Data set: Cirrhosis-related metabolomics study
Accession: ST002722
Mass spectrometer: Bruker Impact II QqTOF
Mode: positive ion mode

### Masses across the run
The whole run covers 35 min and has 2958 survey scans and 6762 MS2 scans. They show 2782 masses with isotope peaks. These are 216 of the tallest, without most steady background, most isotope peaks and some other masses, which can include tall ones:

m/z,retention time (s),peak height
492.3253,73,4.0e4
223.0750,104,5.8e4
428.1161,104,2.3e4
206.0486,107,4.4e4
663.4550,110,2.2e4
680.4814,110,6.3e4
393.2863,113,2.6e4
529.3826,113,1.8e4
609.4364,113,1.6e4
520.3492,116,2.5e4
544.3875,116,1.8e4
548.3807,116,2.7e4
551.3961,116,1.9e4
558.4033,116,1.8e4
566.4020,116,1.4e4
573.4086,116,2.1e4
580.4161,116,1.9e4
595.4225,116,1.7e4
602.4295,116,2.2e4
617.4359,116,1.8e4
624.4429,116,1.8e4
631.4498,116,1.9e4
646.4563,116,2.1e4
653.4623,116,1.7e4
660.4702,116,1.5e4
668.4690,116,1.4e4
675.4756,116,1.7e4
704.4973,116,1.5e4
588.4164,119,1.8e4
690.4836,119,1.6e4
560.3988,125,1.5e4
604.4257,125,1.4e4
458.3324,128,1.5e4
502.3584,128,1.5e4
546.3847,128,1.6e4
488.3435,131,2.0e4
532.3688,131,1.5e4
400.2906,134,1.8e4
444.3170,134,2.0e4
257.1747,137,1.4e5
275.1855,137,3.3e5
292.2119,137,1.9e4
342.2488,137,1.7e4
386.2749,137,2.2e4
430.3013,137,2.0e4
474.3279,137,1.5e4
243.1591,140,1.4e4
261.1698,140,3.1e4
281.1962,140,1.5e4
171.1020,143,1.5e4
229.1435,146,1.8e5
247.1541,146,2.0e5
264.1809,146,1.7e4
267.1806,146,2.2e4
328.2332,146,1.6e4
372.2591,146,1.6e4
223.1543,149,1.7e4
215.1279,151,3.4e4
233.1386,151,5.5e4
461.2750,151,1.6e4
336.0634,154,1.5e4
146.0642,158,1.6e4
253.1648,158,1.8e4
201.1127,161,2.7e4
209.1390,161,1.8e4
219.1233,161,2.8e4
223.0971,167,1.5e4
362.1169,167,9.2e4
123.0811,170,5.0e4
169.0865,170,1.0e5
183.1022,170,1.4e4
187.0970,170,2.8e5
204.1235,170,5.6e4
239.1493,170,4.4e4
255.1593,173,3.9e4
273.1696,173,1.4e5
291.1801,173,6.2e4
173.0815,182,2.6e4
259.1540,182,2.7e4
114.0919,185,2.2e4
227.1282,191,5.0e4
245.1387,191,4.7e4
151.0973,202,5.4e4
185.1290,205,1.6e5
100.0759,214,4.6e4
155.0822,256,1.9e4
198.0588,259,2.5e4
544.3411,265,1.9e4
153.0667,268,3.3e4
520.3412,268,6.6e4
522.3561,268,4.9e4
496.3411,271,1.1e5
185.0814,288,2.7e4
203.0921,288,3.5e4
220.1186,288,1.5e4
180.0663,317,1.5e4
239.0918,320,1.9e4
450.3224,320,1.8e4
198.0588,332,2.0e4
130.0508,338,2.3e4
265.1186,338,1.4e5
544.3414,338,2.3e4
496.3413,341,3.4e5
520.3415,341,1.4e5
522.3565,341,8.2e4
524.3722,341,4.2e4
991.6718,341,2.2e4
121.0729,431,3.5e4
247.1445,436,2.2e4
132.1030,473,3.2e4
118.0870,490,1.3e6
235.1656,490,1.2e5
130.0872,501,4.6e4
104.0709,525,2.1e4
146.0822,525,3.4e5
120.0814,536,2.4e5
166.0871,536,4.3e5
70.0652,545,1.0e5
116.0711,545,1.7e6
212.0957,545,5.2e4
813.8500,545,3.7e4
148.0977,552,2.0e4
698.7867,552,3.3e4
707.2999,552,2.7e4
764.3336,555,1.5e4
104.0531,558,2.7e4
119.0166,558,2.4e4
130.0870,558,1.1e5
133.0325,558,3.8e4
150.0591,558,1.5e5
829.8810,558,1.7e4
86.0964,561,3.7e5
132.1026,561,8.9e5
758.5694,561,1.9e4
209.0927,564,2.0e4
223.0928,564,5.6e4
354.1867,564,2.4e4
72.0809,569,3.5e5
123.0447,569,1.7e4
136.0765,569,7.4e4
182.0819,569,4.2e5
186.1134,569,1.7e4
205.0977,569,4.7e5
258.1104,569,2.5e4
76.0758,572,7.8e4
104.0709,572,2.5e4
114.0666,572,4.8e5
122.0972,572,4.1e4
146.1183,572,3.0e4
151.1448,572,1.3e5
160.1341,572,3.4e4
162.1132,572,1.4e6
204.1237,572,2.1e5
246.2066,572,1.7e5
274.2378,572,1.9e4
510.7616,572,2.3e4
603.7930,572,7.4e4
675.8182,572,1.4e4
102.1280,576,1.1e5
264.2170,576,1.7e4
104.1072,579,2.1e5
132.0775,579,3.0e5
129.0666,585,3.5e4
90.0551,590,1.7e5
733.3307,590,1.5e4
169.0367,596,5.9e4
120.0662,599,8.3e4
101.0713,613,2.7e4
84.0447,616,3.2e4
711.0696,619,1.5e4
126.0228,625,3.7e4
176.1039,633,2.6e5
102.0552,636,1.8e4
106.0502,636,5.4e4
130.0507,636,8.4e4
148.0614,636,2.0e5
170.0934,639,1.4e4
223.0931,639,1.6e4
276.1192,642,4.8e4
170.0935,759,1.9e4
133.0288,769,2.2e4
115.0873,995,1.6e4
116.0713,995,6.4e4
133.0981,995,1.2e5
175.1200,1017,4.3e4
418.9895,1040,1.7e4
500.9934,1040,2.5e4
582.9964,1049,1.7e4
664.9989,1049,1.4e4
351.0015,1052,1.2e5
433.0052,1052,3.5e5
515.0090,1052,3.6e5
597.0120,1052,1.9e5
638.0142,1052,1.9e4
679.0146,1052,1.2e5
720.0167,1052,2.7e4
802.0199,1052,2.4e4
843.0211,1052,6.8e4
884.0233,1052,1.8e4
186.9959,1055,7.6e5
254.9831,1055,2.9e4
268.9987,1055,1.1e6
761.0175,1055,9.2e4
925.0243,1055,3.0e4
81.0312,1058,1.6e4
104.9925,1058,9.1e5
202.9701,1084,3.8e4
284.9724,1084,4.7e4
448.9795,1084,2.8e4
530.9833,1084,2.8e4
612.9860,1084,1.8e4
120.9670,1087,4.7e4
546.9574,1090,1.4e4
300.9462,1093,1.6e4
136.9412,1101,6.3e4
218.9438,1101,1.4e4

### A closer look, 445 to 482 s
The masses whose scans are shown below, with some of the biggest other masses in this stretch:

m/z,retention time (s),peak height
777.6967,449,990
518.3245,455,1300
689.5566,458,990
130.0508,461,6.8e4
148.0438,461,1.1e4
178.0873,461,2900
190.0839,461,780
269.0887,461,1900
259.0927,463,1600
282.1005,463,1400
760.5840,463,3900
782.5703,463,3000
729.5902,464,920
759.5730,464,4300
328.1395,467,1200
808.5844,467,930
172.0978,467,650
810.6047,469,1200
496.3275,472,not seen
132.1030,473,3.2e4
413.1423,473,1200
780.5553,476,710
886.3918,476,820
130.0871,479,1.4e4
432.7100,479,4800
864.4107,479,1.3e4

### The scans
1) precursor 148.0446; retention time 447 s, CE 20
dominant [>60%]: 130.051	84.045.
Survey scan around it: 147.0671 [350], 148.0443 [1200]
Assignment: C5H10NO2S+; most likely C5H9NO2S as [M+H]+. No structure assigned. Confidence 0.76.

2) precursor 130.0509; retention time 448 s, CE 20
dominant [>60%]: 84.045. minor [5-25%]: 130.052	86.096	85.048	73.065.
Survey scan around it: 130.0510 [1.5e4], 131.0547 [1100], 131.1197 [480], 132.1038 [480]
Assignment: Composition C5H8NO3+; not identified further. Confidence 0.98. Class: Carboxylic acids and derivatives.
Structure candidates for C5H7NO3 [M+H]+, most likely first:
  Pyroglutamic acid, O=C1CCC(C(=O)O)N1 (26%)
  4-Oxoproline, O=C1CNC(C(=O)O)C1 (7%)
  3,4-dihydro-2H-1,4-oxazine-3-carboxylic acid, O=C(O)C1COC=CN1 (6%)
  none of these (61%)

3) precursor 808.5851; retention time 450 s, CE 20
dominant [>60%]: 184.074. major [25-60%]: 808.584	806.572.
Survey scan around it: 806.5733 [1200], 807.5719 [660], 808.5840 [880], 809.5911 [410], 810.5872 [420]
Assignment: Composition C44H84NNaO8P+; not identified further. Another ion of the same compound would help confirm this. Confidence 0.98.

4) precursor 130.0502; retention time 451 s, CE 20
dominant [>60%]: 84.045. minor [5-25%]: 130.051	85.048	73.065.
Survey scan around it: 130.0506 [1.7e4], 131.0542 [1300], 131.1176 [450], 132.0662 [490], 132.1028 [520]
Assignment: Composition C5H8NO3+; not identified further. Confidence 0.98. Class: Carboxylic acids and derivatives.
Structure candidates for C5H7NO3 [M+H]+, most likely first:
  Pyroglutamic acid, O=C1CCC(C(=O)O)N1 (26%)
  4-Oxoproline, O=C1CNC(C(=O)O)C1 (7%)
  3,4-dihydro-2H-1,4-oxazine-3-carboxylic acid, O=C(O)C1COC=CN1 (6%)
  none of these (61%)

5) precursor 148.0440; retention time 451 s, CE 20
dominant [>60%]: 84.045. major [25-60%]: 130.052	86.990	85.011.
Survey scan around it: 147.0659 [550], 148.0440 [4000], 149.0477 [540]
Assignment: C5H10NO2S+; most likely C5H9NO2S as [M+H]+. No structure assigned. A better scan would help confirm this. Confidence 0.81.

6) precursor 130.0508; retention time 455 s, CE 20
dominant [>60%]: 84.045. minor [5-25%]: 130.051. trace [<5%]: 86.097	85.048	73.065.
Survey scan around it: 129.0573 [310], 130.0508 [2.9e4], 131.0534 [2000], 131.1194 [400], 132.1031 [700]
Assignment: Composition C5H8NO3+; not identified further. Confidence 0.98.
Structure candidates for C5H7NO3 [M+H]+, most likely first:
  Pyroglutamic acid, O=C1CCC(C(=O)O)N1 (26%)
  4-Oxoproline, O=C1CNC(C(=O)O)C1 (7%)
  3,4-dihydro-2H-1,4-oxazine-3-carboxylic acid, O=C(O)C1COC=CN1 (6%)
  none of these (61%)

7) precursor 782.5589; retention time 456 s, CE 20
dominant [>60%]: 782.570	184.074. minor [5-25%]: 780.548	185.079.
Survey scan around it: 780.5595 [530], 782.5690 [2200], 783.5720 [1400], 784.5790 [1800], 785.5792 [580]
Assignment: Best ion formula, uncertain: C42H82NNaO8P+. Another ion of the same compound would help confirm this. Confidence 0.74.

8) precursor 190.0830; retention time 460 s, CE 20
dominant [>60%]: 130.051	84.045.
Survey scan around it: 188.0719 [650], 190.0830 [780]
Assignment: C6H12N3O4+; most likely C6H11N3O4 as [M+H]+. No structure assigned. Confidence 0.90.
Structure candidates for C6H11N3O4 [M+H]+, most likely first:
  5-amino-2-(carbamoylamino)-5-oxopentanoic acid, NC(=O)CCC(NC(N)=O)C(=O)O (13%)
  2-Guanidinopentanedioic acid, NC(N)=NC(CCC(=O)O)C(=O)O (11%)
  none of these (76%)

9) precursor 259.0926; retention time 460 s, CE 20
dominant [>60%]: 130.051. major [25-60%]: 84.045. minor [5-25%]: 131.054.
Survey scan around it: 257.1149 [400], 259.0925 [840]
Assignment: Composition C10H15N2O6+; not identified further. Confidence 1.00.

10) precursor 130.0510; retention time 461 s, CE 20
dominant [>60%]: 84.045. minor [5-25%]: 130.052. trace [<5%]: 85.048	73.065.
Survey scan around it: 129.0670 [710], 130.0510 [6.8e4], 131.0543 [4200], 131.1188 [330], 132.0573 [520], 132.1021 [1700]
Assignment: Composition C5H8NO3+; not identified further. Confidence 0.98.
Structure candidates for C5H7NO3 [M+H]+, most likely first:
  Pyroglutamic acid, O=C1CCC(C(=O)O)N1 (13%)
  4-Oxoproline, O=C1CNC(C(=O)O)C1 (7%)
  3,4-dihydro-2H-1,4-oxazine-3-carboxylic acid, O=C(O)C1COC=CN1 (6%)
  none of these (74%)

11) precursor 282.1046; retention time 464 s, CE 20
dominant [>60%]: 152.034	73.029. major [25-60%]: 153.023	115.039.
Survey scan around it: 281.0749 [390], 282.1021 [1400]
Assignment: Best ion formula, uncertain: C10H20NO6S+. Another ion of the same compound would help confirm this. Confidence 0.63.

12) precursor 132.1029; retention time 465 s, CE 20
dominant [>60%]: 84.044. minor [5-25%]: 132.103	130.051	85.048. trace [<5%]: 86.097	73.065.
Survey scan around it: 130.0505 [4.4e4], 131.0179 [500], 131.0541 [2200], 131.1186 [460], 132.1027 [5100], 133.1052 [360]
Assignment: Composition C6H14NO2+; not identified further. Confidence 0.93.
Structure candidates for C6H13NO2 [M+H]+, most likely first:
  Leucine, CC(C)CC(N)C(=O)O (13%)
  Aminocaproic acid, NCCCCCC(=O)O (6%)
  Isoleucine, CCC(C)C(N)C(=O)O (5%)
  none of these (76%)

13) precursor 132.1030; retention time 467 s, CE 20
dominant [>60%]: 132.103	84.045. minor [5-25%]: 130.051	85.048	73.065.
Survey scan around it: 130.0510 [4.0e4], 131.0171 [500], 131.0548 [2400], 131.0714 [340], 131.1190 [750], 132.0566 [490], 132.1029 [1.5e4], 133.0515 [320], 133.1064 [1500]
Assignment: Composition C6H14NO2+; not identified further. Confidence 0.93.
Structure candidates for C6H13NO2 [M+H]+, most likely first:
  Leucine, CC(C)CC(N)C(=O)O (13%)
  Aminocaproic acid, NCCCCCC(=O)O (6%)
  Isoleucine, CCC(C)C(N)C(=O)O (5%)
  none of these (76%)

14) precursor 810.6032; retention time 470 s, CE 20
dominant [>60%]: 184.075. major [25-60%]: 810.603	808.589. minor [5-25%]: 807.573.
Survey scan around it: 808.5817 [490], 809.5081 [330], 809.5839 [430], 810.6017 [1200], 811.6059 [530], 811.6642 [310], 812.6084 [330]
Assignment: C46H85NO8P+; most likely C46H84NO8P as [M+H]+. No structure assigned. Confidence 0.82.

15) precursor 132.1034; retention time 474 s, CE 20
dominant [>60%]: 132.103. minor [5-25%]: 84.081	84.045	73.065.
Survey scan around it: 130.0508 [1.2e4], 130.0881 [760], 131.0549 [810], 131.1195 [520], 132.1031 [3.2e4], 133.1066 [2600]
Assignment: Composition C6H14NO2+; not identified further. A better scan would help confirm this. Confidence 0.90.
Structure candidates, most likely first:
  Ethyl crotonate, CC=CC(=O)OCC as [M+NH4]+ (21%)
  5,6-dimethyl-1,3-oxazinan-4-ol, CC1OCNC(O)C1C as [M+H]+ (3%)
  none of these (76%)

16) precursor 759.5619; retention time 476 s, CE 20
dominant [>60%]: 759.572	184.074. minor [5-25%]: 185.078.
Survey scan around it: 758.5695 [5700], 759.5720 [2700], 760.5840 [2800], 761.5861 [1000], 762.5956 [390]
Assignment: Best ion formula, uncertain: C41H80N2O8P+.

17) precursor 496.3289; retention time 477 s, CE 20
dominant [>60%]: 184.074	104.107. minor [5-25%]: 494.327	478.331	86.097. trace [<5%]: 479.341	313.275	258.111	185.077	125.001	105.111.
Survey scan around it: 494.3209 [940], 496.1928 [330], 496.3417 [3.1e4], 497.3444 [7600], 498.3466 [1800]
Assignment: Low-mass fragments fit 104.107 C5H14NO+, 86.097 C5H12N+. Possible markers: 104.107 (choline).

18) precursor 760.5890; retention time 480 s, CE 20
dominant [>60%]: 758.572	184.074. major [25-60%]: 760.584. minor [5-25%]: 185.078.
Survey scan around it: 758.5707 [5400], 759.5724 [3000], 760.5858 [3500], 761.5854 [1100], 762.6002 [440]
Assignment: Likely the lipid PC 34:1 (C42H82NO8P, [M+H]+). Confidence 0.89.

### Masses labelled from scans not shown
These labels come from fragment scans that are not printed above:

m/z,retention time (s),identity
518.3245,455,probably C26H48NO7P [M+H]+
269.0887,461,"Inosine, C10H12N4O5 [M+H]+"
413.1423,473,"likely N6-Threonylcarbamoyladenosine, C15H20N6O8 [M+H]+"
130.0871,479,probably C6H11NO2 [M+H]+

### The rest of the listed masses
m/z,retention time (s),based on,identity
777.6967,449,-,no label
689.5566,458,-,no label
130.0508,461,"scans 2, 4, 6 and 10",C5H8NO3+
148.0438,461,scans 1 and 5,probably C5H9NO2S [M+H]+
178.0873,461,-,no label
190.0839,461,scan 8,probably C6H11N3O4 [M+H]+
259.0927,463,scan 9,C10H15N2O6+
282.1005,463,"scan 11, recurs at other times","tentatively C10H20NO6S+ (perhaps background, or a peak's tail)"
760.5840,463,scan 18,"likely PC 34:1, C42H82NO8P [M+H]+"
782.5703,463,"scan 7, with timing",probably [M+Na]+ of the molecule that gives 760.5840 (likely PC 34:1)
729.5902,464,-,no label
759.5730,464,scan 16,tentatively C41H80N2O8P+
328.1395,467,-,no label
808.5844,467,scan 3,probably C44H84NNaO8P+
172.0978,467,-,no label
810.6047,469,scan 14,probably C46H84NO8P [M+H]+
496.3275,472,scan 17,no label
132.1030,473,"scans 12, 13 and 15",C6H14NO2+
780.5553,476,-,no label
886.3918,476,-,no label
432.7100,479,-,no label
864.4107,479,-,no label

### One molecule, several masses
- At 463 s, 2 masses probably come from one molecule, likely PC 34:1 (C42H82NO8P): 760.5840 [M+H]+ and 782.5703 [M+Na]+.